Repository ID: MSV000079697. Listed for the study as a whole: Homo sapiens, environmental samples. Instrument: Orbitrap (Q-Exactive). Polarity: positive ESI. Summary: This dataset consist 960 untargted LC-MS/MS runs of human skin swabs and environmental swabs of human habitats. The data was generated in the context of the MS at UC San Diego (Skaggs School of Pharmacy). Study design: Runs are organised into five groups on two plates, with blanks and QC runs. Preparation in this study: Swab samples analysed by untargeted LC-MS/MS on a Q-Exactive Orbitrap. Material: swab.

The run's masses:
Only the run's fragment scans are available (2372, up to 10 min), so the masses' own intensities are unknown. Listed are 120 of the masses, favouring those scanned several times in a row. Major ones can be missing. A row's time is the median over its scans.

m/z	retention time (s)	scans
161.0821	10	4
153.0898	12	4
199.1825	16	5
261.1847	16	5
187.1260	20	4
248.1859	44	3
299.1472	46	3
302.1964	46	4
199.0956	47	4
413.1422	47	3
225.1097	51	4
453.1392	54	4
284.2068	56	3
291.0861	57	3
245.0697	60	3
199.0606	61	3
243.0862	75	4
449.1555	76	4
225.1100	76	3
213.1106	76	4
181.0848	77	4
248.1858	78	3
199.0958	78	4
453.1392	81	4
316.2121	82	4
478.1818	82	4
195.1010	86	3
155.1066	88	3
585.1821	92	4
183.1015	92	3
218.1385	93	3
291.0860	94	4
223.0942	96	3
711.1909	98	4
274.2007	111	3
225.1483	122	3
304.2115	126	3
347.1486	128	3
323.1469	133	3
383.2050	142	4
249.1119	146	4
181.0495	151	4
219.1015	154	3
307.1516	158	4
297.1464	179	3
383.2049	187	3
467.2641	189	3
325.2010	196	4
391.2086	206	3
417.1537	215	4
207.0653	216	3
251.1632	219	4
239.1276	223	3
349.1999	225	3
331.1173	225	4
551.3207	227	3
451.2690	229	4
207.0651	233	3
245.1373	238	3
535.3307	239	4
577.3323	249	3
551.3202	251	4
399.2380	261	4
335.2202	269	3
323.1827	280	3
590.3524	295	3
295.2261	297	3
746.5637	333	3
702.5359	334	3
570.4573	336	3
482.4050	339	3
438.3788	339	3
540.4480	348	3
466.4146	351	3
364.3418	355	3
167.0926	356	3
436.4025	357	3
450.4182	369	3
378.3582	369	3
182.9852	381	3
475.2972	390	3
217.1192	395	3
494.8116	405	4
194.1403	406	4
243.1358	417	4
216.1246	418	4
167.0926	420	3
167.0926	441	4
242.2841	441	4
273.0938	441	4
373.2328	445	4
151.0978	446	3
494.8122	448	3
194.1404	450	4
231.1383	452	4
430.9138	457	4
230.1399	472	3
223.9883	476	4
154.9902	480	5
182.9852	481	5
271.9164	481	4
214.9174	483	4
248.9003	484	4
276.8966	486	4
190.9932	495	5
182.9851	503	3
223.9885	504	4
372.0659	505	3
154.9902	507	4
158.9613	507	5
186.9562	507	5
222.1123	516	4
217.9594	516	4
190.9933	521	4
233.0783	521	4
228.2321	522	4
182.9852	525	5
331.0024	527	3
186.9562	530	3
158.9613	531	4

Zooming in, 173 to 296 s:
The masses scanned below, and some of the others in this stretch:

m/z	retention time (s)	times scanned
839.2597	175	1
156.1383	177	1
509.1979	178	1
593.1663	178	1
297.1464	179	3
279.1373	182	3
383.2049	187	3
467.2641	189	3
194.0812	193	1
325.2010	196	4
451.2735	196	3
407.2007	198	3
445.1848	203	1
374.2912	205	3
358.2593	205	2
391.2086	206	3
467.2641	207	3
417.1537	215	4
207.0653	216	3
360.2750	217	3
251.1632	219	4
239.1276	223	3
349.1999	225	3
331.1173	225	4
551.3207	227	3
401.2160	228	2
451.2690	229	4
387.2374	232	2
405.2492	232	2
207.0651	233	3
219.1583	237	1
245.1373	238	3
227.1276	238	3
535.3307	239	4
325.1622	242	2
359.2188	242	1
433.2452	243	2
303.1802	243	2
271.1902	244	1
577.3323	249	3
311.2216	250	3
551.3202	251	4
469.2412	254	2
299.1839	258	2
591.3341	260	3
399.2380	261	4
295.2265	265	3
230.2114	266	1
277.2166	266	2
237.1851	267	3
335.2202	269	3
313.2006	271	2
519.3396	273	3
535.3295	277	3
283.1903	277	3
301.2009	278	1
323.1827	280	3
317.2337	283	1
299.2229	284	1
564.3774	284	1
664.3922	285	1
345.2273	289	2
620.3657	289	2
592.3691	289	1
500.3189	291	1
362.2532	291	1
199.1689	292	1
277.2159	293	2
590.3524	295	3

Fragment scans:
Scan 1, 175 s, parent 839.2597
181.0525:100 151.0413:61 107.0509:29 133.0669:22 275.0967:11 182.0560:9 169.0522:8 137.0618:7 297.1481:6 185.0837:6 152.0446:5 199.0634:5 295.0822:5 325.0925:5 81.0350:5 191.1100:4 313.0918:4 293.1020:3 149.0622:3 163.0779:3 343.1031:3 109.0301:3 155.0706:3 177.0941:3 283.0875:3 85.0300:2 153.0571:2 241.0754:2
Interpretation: Best ion formula, uncertain: C38H47O21+. Another ion of the same compound would help confirm this. Some main peaks are unassigned, so the spectrum may be mixed.

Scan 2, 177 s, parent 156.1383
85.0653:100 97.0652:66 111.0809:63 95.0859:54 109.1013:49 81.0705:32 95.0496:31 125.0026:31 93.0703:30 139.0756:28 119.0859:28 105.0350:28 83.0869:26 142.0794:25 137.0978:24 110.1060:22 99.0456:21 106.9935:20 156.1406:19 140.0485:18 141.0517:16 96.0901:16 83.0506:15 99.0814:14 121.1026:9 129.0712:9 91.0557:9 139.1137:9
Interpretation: Composition C9H18NO+; not identified further.
Fragment ions: 81.0705: C6H9+ loss of C3H9NO; 85.0653: C5H9O+ loss of C4H9N; 93.0703: C7H9+; 95.0859: C7H11+ loss of C2H7NO; 97.0652: C6H9O+ loss of C3H9N; 99.0814: C6H11O+ loss of C3H7N; 109.1013: C8H13+ loss of CH5NO; 111.0809: C7H11O+ loss of C2H7N

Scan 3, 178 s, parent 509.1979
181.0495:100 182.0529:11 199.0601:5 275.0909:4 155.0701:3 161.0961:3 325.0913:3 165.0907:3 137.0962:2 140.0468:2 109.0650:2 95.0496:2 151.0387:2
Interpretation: Tentative formulas, best first: C20H33N2O13+ 0.75. If C20H33N2O13+: fragments: 199.0601 C9H11O5+, 181.0495 C9H9O4+.

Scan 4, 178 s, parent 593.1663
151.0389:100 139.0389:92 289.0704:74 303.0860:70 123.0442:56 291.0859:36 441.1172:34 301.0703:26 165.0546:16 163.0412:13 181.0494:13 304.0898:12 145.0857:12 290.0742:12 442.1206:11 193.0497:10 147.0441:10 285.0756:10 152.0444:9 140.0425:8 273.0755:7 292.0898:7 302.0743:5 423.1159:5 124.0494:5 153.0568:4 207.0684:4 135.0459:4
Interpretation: Likely formula C31H28O12 ([M+H]+, ion C31H29O12+). Likely class: Flavonoids.
Fragment ions: 123.0442: C7H7O2+; 139.0389: C7H7O3+; 145.0857: C7H13O3+; 147.0441: C9H7O2+; 151.0389: C8H7O3+; 165.0546: C9H9O3+; 181.0494: C9H9O4+; 193.0497: C10H9O4+; 273.0755: C15H13O5+; 285.0756: C16H13O5+; 289.0704: C15H13O6+; 291.0859: C15H15O6+; 301.0703: C16H13O6+; 303.0860: C16H15O6+; 441.1172: C23H21O9+ loss of C8H8O3
Possible structures for C31H28O12 [M+H]+ (probability): 8,8'-Methylenebiscatechin, Oc1ccc(C2Oc3c(Cc4c(O)cc(O)c5c4OC(c4ccc(O)c(O)c4)C(O)C5)c(O)cc(O)c3CC2O)cc1O 0.10; Oc1ccc(C2Oc3cc(O)c(Cc4c(O)cc(O)c5c4OC(c4ccc(O)c(O)c4)C(O)C5)c(O)c3CC2O)cc1O 0.09; Oc1ccc(C2Oc3cc(O)c(Cc4c(O)cc5c(c4O)CC(O)C(c4ccc(O)c(O)c4)O5)c(O)c3CC2O)cc1O 0.08; none of these 0.73

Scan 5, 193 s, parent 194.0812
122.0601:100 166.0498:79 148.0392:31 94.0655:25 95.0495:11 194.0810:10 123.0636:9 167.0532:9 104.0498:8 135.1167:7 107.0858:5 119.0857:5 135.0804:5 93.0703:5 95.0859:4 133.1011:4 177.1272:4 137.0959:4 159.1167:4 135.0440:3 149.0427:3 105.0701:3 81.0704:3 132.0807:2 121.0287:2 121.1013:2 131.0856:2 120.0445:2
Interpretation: Likely formula C10H11NO3 ([M+H]+, ion C10H12NO3+).
Fragment ions: 93.0703: C7H9+ loss of C3H3NO3; 94.0655: C6H8N+ loss of C4H4O3; 95.0495: C6H7O+ loss of C4H5NO2; 95.0859: C7H11+ loss of C3HNO3; 104.0498: C7H6N+ loss of C3H6O3; 107.0858: C8H11+ loss of C2HNO3; 119.0857: C9H11+ loss of CHNO3; 122.0601: C7H8NO+ loss of C3H4O2; 148.0392: C8H6NO2+ loss of C2H6O; 166.0498: C8H8NO3+ loss of C2H4; 194.0810: C10H12NO3+ precursor

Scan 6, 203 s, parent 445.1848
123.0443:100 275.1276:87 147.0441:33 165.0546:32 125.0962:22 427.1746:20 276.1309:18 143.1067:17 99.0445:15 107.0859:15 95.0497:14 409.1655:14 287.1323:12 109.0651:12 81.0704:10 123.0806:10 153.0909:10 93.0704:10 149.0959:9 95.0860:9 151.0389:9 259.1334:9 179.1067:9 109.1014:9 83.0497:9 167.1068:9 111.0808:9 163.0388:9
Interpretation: The ion is best explained as C24H29O8+.
Fragment ions: 81.0704: C6H9+; 83.0497: C5H7O+; 93.0704: C7H9+; 95.0497: C6H7O+; 95.0860: C7H11+; 99.0445: C5H7O2+; 107.0859: C8H11+; 109.0651: C7H9O+; 109.1014: C8H13+; 111.0808: C7H11O+; 123.0443: C7H7O2+; 143.1067: C8H15O2+; 147.0441: C9H7O2+; 149.0959: C10H13O+; 151.0389: C8H7O3+; 153.0909: C9H13O2+; 163.0388: C9H7O3+; 165.0546: C9H9O3+; 167.1068: C10H15O2+; 179.1067: C11H15O2+; 259.1334: C16H19O3+ loss of C8H10O5; 275.1276: C16H19O4+ loss of C8H10O4; 409.1655: C24H25O6+ loss of 2 H2O; 427.1746: C24H27O7+ loss of H2O

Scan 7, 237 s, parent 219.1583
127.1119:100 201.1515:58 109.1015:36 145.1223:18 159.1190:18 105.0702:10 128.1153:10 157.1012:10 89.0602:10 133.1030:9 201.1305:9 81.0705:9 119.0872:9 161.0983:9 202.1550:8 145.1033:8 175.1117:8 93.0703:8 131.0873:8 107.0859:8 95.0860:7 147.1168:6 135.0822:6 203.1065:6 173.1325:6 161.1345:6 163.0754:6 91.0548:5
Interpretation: Composition C11H23O4+; not identified further. Another ion of the same compound would help confirm this.
Fragment ions: 81.0705: C6H9+; 89.0602: C4H9O2+ loss of C7H14O2; 91.0548: C7H7+; 93.0703: C7H9+; 95.0860: C7H11+; 105.0702: C8H9+; 107.0859: C8H11+; 109.1015: C8H13+; 127.1119: C8H15O+ loss of C3H8O3; 145.1223: C8H17O2+ loss of C3H6O2; 147.1168: C11H15+

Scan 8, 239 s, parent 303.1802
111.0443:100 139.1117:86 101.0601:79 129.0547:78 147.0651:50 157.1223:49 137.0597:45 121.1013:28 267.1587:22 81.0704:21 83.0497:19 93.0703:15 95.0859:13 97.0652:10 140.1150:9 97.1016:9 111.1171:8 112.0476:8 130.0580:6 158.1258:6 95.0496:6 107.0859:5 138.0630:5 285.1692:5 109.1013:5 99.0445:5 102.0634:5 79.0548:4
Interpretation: Composition C15H27O6+; not identified further.
Fragment ions: 79.0548: C6H7+; 81.0704: C6H9+; 83.0497: C5H7O+; 93.0703: C7H9+; 95.0496: C6H7O+; 95.0859: C7H11+; 97.0652: C6H9O+; 97.1016: C7H13+; 99.0445: C5H7O2+; 101.0601: C5H9O2+; 107.0859: C8H11+ loss of C7H16O6; 109.1013: C8H13+ loss of C7H14O6; 111.0443: C6H7O2+ loss of C9H20O4; 111.1171: C8H15+ loss of C7H12O6; 129.0547: C6H9O3+ loss of C9H18O3; 137.0597: C8H9O2+; 139.1117: C9H15O+ loss of C6H12O5; 147.0651: C6H11O4+ loss of C9H16O2; 157.1223: C9H17O2+ loss of C6H10O4; 267.1587: C15H23O4+ loss of 2 H2O; 285.1692: C15H25O5+ loss of H2O

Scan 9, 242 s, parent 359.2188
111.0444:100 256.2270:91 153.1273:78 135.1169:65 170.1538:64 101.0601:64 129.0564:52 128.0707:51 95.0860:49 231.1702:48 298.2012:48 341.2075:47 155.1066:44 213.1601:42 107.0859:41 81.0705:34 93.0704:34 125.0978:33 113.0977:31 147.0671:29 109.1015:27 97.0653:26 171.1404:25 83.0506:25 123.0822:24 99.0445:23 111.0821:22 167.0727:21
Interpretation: Composition C20H32NaO4+; not identified further. Another ion of the same compound would help confirm this.
Fragment ions: 81.0705: C6H9+; 93.0704: C7H9+; 95.0860: C7H11+; 97.0653: C6H9O+; 99.0445: C5H7O2+; 101.0601: C5H9O2+; 107.0859: C8H11+; 109.1015: C8H13+; 111.0444: C6H7O2+; 135.1169: C10H15+; 153.1273: C10H17O+; 155.1066: C9H15O2+

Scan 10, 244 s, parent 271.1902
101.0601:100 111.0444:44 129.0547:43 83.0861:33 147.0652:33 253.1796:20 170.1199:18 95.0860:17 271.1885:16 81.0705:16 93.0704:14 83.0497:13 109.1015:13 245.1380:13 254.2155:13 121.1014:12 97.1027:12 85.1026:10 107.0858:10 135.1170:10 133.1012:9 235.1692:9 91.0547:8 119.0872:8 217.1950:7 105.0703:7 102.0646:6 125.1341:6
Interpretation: Composition C15H27O4+; not identified further.
Fragment ions: 81.0705: C6H9+ loss of C9H18O4; 83.0497: C5H7O+ loss of C10H20O3; 83.0861: C6H11+ loss of C9H16O4; 91.0547: C7H7+; 93.0704: C7H9+ loss of C8H18O4; 95.0860: C7H11+ loss of C8H16O4; 101.0601: C5H9O2+ loss of C10H18O2; 105.0703: C8H9+; 107.0858: C8H11+ loss of C7H16O4; 109.1015: C8H13+ loss of C7H14O4; 111.0444: C6H7O2+ loss of C9H20O2; 129.0547: C6H9O3+ loss of C9H18O; 133.1012: C10H13+; 135.1170: C10H15+ loss of C5H12O4; 147.0652: C6H11O4+ loss of C9H16; 235.1692: C15H23O2+ loss of 2 H2O; 253.1796: C15H25O3+ loss of H2O; 271.1885: C15H27O4+ precursor
Possible structures for C15H26O4 [M+H]+ (probability): 6-[(Z)-non-3-enoxy]-6-oxohexanoic acid, CCCCCC=CCCOC(=O)CCCCC(=O)O 0.43; none of these 0.57

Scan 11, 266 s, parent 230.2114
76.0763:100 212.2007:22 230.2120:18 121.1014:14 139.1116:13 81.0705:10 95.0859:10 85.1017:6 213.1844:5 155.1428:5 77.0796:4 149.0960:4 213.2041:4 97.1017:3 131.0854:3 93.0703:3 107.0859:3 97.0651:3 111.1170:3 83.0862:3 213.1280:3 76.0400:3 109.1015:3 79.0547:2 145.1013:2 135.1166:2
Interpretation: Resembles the [M+H]+ spectrum of Lauric isopropanolamide (CCCCCCCCCCCC(=O)NCC(C)O, m/z 258.2428); the precursor differs by -C2H4. Ion C13H28NO2+, neutral C13H27NO2. The scaffold is a hypothesis.
Fragment ions: 76.0763: C3H10NO+ loss of C10H18O; 81.0705: C6H9+; 83.0862: C6H11+ loss of C7H17NO2; 85.1017: C6H13+ loss of C7H15NO2; 95.0859: C7H11+; 97.1017: C7H13+ loss of C6H15NO2; 109.1015: C8H13+; 155.1428: C10H19O+ loss of C3H9NO; 212.2007: C13H26NO+ loss of H2O; 213.1844: C13H25O2+ loss of NH3; 230.2120: C13H28NO2+ precursor

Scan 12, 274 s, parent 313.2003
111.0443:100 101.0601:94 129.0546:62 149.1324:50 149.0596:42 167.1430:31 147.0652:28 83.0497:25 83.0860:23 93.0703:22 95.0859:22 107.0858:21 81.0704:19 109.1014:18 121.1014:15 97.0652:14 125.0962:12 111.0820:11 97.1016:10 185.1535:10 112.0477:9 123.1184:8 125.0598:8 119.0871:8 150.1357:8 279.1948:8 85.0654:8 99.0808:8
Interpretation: Composition C17H29O5+; not identified further.
Fragment ions: 81.0704: C6H9+; 83.0497: C5H7O+; 83.0860: C6H11+; 85.0654: C5H9O+; 93.0703: C7H9+; 95.0859: C7H11+; 97.0652: C6H9O+; 97.1016: C7H13+; 99.0808: C6H11O+; 101.0601: C5H9O2+; 107.0858: C8H11+; 109.1014: C8H13+; 111.0443: C6H7O2+; 125.0598: C7H9O2+ loss of C10H20O3; 129.0546: C6H9O3+ loss of C11H20O2; 147.0652: C6H11O4+ loss of C11H18O; 149.0596: C9H9O2+; 149.1324: C11H17+ loss of C6H12O5; 167.1430: C11H19O+ loss of C6H10O4; 185.1535: C11H21O2+ loss of C6H8O3

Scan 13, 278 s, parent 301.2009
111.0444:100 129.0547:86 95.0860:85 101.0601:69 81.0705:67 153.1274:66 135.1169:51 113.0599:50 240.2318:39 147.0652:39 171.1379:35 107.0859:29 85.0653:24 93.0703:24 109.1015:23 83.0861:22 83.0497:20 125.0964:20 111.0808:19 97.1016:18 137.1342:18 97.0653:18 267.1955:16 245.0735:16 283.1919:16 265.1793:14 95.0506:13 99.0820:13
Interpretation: Best ion formula, uncertain: C16H29O5+.
Fragment ions: 81.0705: C6H9+; 83.0497: C5H7O+; 83.0861: C6H11+; 85.0653: C5H9O+; 93.0703: C7H9+; 95.0860: C7H11+; 97.0653: C6H9O+; 97.1016: C7H13+; 101.0601: C5H9O2+; 107.0859: C8H11+ loss of C8H18O5; 109.1015: C8H13+ loss of C8H16O5; 111.0444: C6H7O2+ loss of C10H22O3; 111.0808: C7H11O+ loss of C9H18O4; 113.0599: C6H9O2+ loss of C10H20O3; 129.0547: C6H9O3+ loss of C10H20O2; 135.1169: C10H15+ loss of C6H14O5; 147.0652: C6H11O4+ loss of C10H18O; 153.1274: C10H17O+ loss of C6H12O4; 171.1379: C10H19O2+ loss of C6H10O3; 265.1793: C16H25O3+ loss of 2 H2O; 283.1919: C16H27O4+ loss of H2O

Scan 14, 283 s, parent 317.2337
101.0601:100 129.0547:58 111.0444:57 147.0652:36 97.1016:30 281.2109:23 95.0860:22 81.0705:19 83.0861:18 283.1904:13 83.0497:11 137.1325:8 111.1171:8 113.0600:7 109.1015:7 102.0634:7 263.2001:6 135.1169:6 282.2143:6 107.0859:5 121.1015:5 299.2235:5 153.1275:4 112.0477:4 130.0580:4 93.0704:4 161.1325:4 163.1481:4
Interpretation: Likely formula C17H32O5 ([M+H]+, ion C17H33O5+).
Fragment ions: 81.0705: C6H9+; 83.0497: C5H7O+; 83.0861: C6H11+; 93.0704: C7H9+; 95.0860: C7H11+; 97.1016: C7H13+; 101.0601: C5H9O2+; 107.0859: C8H11+; 109.1015: C8H13+; 111.0444: C6H7O2+; 111.1171: C8H15+; 113.0600: C6H9O2+; 129.0547: C6H9O3+ loss of C11H24O2; 135.1169: C10H15+; 137.1325: C10H17+ loss of C7H16O5; 147.0652: C6H11O4+ loss of C11H22O; 153.1275: C10H17O+ loss of C7H16O4; 161.1325: C12H17+; 163.1481: C12H19+; 263.2001: C17H27O2+ loss of 3 H2O; 281.2109: C17H29O3+ loss of 2 H2O; 283.1904: C16H27O4+

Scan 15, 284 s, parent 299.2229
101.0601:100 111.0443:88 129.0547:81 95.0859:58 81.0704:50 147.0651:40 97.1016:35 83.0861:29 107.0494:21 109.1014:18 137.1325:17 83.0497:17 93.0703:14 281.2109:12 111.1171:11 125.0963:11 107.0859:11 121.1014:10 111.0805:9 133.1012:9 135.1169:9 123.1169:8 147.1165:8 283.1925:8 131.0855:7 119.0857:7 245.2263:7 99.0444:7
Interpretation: Elutes with scan 14, and the two masses fit one molecule, C17H32O5, as [M+H]+ there and [M+H-H2O]+ here. So this ion is probably C17H31O4+.
Fragment ions: 81.0704: C6H9+; 83.0497: C5H7O+; 83.0861: C6H11+; 93.0703: C7H9+; 95.0859: C7H11+; 97.1016: C7H13+; 99.0444: C5H7O2+; 101.0601: C5H9O2+ loss of C12H22O2; 107.0494: C7H7O+; 107.0859: C8H11+ loss of C9H20O4; 109.1014: C8H13+ loss of C9H18O4; 111.0443: C6H7O2+ loss of C11H24O2; 111.0805: C7H11O+ loss of C10H20O3; 111.1171: C8H15+ loss of C9H16O4; 119.0857: C9H11+; 123.1169: C9H15+ loss of C8H16O4; 129.0547: C6H9O3+ loss of C11H22O; 131.0855: C10H11+; 133.1012: C10H13+; 135.1169: C10H15+ loss of C7H16O4; 137.1325: C10H17+ loss of C7H14O4; 147.0651: C6H11O4+ loss of C11H20; 147.1165: C11H15+; 281.2109: C17H29O3+ loss of H2O
Possible structures for C17H30O4 [M+H]+ (probability): C=CCOC(=O)CCCCC(=O)OCCCCCCCC (in silico) 0.11; none of these 0.89

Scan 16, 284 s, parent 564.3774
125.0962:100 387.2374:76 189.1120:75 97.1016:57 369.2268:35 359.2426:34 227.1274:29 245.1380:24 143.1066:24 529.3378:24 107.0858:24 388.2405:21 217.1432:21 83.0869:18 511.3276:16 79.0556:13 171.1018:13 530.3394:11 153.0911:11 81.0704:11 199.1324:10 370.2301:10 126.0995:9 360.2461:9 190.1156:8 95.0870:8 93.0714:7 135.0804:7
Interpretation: Likely formula C28H50O10 ([M+NH4]+, ion C28H54NO10+).
Fragment ions: 81.0704: C6H9+; 97.1016: C7H13+; 107.0858: C8H11+; 143.1066: C8H15O2+; 153.0911: C9H13O2+; 171.1018: C9H15O3+; 189.1120: C9H17O4+; 199.1324: C11H19O3+; 217.1432: C11H21O4+; 227.1274: C12H19O4+; 245.1380: C12H21O5+; 359.2426: C19H35O6+; 387.2374: C20H35O7+ loss of C8H19NO3; 511.3276: C28H47O8+ loss of 2 H2O + NH3; 529.3378: C28H49O9+ loss of H2O + NH3

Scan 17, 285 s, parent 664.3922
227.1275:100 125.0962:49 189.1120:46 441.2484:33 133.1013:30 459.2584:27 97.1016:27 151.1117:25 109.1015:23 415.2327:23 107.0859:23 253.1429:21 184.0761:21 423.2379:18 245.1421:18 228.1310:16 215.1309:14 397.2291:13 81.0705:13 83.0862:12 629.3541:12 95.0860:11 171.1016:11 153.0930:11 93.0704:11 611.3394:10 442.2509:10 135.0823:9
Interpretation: Composition C32H58NO13+; not identified further.
Fragment ions: 81.0705: C6H9+; 83.0862: C6H11+; 93.0704: C7H9+; 95.0860: C7H11+; 97.1016: C7H13+; 107.0859: C8H11+; 109.1015: C8H13+; 133.1013: C10H13+; 151.1117: C10H15O+; 171.1016: C9H15O3+; 184.0761: C12H10NO+; 189.1120: C9H17O4+; 215.1309: C14H17NO+•; 227.1275: C12H19O4+; 245.1421: C15H19NO2+•; 253.1429: C14H21O4+; 415.2327: C21H35O8+; 441.2484: C23H37O8+; 459.2584: C23H39O9+; 629.3541: C32H53O12+ loss of H2O + NH3

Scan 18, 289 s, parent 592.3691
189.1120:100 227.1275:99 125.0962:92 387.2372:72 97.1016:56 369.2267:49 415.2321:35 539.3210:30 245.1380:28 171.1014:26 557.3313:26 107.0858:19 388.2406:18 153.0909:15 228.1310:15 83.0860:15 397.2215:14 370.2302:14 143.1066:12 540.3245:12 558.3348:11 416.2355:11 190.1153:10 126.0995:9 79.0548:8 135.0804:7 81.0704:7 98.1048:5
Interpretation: Likely formula C29H50O11 ([M+NH4]+, ion C29H54NO11+).
Fragment ions: 79.0548: C6H7+; 81.0704: C6H9+; 83.0860: C6H11+; 97.1016: C7H13+; 107.0858: C8H11+; 143.1066: C8H15O2+; 153.0909: C9H13O2+; 171.1014: C9H15O3+; 189.1120: C9H17O4+; 227.1275: C12H19O4+; 245.1380: C12H21O5+; 369.2267: C20H33O6+; 387.2372: C20H35O7+; 415.2321: C21H35O8+ loss of C8H19NO3; 539.3210: C29H47O9+ loss of 2 H2O + NH3; 557.3313: C29H49O10+ loss of H2O + NH3

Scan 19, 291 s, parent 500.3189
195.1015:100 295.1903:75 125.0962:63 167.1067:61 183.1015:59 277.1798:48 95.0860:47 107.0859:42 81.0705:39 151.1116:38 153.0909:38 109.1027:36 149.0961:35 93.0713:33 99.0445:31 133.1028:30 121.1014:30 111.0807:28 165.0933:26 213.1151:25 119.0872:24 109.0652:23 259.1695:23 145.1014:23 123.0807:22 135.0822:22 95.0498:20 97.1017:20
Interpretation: Composition C26H46NO8+; not identified further.
Fragment ions: 81.0705: C6H9+; 95.0498: C6H7O+; 95.0860: C7H11+; 97.1017: C7H13+; 99.0445: C5H7O2+; 107.0859: C8H11+; 109.0652: C7H9O+; 111.0807: C7H11O+; 145.1014: C11H13+; 149.0961: C10H13O+; 151.1116: C10H15O+; 153.0909: C9H13O2+; 167.1067: C10H15O2+; 183.1015: C10H15O3+; 195.1015: C11H15O3+; 213.1151: C14H15NO+•; 259.1695: C17H23O2+; 277.1798: C17H25O3+; 295.1903: C17H27O4+

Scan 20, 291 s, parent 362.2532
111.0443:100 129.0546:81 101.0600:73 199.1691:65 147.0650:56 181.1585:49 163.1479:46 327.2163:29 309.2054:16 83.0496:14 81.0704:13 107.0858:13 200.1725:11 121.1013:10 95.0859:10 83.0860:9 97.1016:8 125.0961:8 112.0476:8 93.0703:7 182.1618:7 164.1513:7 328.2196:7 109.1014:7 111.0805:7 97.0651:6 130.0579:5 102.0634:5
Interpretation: Likely formula C18H32O6 ([M+NH4]+, ion C18H36NO6+).
Fragment ions: 81.0704: C6H9+; 83.0496: C5H7O+; 83.0860: C6H11+; 93.0703: C7H9+; 95.0859: C7H11+; 97.0651: C6H9O+; 97.1016: C7H13+; 101.0600: C5H9O2+; 107.0858: C8H11+; 109.1014: C8H13+; 111.0443: C6H7O2+; 111.0805: C7H11O+; 129.0546: C6H9O3+; 147.0650: C6H11O4+; 163.1479: C12H19+; 181.1585: C12H21O+ loss of C6H15NO5; 199.1691: C12H23O2+ loss of C6H13NO4; 309.2054: C18H29O4+ loss of 2 H2O + NH3; 327.2163: C18H31O5+ loss of H2O + NH3
Possible structures for C18H32O6 [M+NH4]+ (probability): O=C(O)CCCCCCCCCCCOC(=O)CCCCC(=O)O (in silico) 0.12; none of these 0.88

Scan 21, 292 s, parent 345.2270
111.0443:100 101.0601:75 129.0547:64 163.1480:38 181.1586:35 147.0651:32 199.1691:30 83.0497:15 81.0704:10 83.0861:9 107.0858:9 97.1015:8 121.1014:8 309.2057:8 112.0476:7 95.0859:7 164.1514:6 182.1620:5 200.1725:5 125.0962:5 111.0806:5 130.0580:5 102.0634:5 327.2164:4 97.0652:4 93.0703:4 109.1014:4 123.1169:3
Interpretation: Appears at about the same time as scan 20, and the two masses fit one molecule, C18H32O6, as [M+NH4]+ there and [M+H]+ here. So this ion is probably C18H33O6+.
Fragment ions: 81.0704: C6H9+; 83.0497: C5H7O+; 83.0861: C6H11+; 93.0703: C7H9+; 95.0859: C7H11+; 97.0652: C6H9O+; 97.1015: C7H13+; 101.0601: C5H9O2+; 107.0858: C8H11+; 111.0443: C6H7O2+; 111.0806: C7H11O+; 129.0547: C6H9O3+; 147.0651: C6H11O4+ loss of C12H22O2; 163.1480: C12H19+ loss of C6H14O6; 181.1586: C12H21O+ loss of C6H12O5; 199.1691: C12H23O2+ loss of C6H10O4; 309.2057: C18H29O4+ loss of 2 H2O; 327.2164: C18H31O5+ loss of H2O
Possible structures for C18H32O6 [M+H]+ (probability): O=C(O)CCCCCCCCCCCOC(=O)CCCCC(=O)O (in silico) 0.12; none of these 0.88

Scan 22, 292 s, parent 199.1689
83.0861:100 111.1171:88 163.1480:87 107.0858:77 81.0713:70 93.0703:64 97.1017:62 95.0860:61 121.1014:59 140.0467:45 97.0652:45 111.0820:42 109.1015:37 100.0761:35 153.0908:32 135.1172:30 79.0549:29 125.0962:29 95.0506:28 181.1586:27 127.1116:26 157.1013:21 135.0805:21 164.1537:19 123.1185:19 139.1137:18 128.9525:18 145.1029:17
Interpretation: Composition C12H23O2+; not identified further. May be an in-source fragment.
Fragment ions: 79.0549: C6H7+; 83.0861: C6H11+ loss of C6H12O2; 93.0703: C7H9+; 95.0860: C7H11+ loss of C5H12O2; 97.0652: C6H9O+ loss of C6H14O; 97.1017: C7H13+ loss of C5H10O2; 107.0858: C8H11+; 109.1015: C8H13+ loss of C4H10O2; 111.1171: C8H15+ loss of C4H8O2; 127.1116: C8H15O+ loss of C4H8O; 135.1172: C10H15+; 163.1480: C12H19+ loss of 2 H2O; 181.1586: C12H21O+ loss of H2O

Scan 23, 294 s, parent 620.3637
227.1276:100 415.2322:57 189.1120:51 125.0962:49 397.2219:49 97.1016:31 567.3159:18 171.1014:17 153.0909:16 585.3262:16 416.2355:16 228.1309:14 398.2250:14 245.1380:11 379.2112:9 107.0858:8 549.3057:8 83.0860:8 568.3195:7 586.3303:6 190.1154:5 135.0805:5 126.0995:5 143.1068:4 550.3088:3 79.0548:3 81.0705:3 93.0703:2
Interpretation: Best ion formula, uncertain: C30H54NO12+.
Fragment ions: 83.0860: C6H11+; 97.1016: C7H13+; 107.0858: C8H11+; 143.1068: C8H15O2+; 153.0909: C9H13O2+; 171.1014: C9H15O3+; 189.1120: C9H17O4+; 227.1276: C12H19O4+; 245.1380: C12H21O5+; 397.2219: C21H33O7+; 415.2322: C21H35O8+; 549.3057: C30H45O9+; 567.3159: C30H47O10+ loss of 2 H2O + NH3; 585.3262: C30H49O11+ loss of H2O + NH3

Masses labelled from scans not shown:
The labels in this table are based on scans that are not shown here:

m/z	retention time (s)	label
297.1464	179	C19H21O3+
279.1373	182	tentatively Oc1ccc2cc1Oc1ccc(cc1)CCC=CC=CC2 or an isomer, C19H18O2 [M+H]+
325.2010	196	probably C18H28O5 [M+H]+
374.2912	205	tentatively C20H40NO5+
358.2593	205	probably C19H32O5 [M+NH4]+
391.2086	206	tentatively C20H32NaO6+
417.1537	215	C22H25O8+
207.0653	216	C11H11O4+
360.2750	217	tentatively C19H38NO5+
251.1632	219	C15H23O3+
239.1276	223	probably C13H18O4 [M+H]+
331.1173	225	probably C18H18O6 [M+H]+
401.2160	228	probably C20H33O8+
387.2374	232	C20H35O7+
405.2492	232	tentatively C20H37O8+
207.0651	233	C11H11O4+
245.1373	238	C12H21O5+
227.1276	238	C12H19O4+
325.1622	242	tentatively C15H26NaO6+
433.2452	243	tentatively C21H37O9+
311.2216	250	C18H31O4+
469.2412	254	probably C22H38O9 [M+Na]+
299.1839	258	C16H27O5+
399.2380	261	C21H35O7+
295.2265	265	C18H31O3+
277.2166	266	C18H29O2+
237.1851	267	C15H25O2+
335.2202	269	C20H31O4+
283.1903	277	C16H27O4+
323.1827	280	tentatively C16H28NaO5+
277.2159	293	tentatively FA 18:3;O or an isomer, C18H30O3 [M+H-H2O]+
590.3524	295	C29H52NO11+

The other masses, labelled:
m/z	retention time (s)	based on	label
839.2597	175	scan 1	tentatively C38H47O21+ (the spectrum may be mixed)
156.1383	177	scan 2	C9H18NO+
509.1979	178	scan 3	unassigned
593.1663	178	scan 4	probably C31H28O12 [M+H]+
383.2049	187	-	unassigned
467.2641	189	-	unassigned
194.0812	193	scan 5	probably C10H11NO3 [M+H]+
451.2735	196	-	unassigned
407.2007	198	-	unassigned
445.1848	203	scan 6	C24H29O8+
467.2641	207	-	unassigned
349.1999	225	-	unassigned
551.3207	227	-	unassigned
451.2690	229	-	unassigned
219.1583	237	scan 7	probably C11H23O4+
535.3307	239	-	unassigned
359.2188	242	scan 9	probably C20H32NaO4+
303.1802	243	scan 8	C15H27O6+
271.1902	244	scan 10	C15H27O4+
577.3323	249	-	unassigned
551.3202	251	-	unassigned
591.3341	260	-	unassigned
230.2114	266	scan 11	probably C13H27NO2 [M+H]+
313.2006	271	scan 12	C17H29O5+
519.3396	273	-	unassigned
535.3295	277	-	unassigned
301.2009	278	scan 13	tentatively C16H29O5+
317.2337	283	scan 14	probably C17H32O5 [M+H]+
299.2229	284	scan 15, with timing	probably [M+H-H2O]+ of the molecule that gives 317.2337 (C17H32O5)
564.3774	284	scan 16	probably C28H50O10 [M+NH4]+
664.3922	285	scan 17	C32H58NO13+
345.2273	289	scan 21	probably C18H32O6 [M+H]+
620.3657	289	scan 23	tentatively C30H54NO12+
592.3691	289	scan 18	probably C29H50O11 [M+NH4]+
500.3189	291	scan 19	C26H46NO8+
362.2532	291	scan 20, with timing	probably [M+NH4]+ of the molecule that gives 345.2273 (C18H32O6)
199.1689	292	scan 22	C12H23O2+

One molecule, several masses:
- At 283 s, 2 masses probably come from one molecule, C17H32O5: 317.2337 [M+H]+ and 299.2229 [M+H-H2O]+.
- At 289 s, 2 masses probably come from one molecule, C18H32O6: 345.2273 [M+H]+ and 362.2532 [M+NH4]+.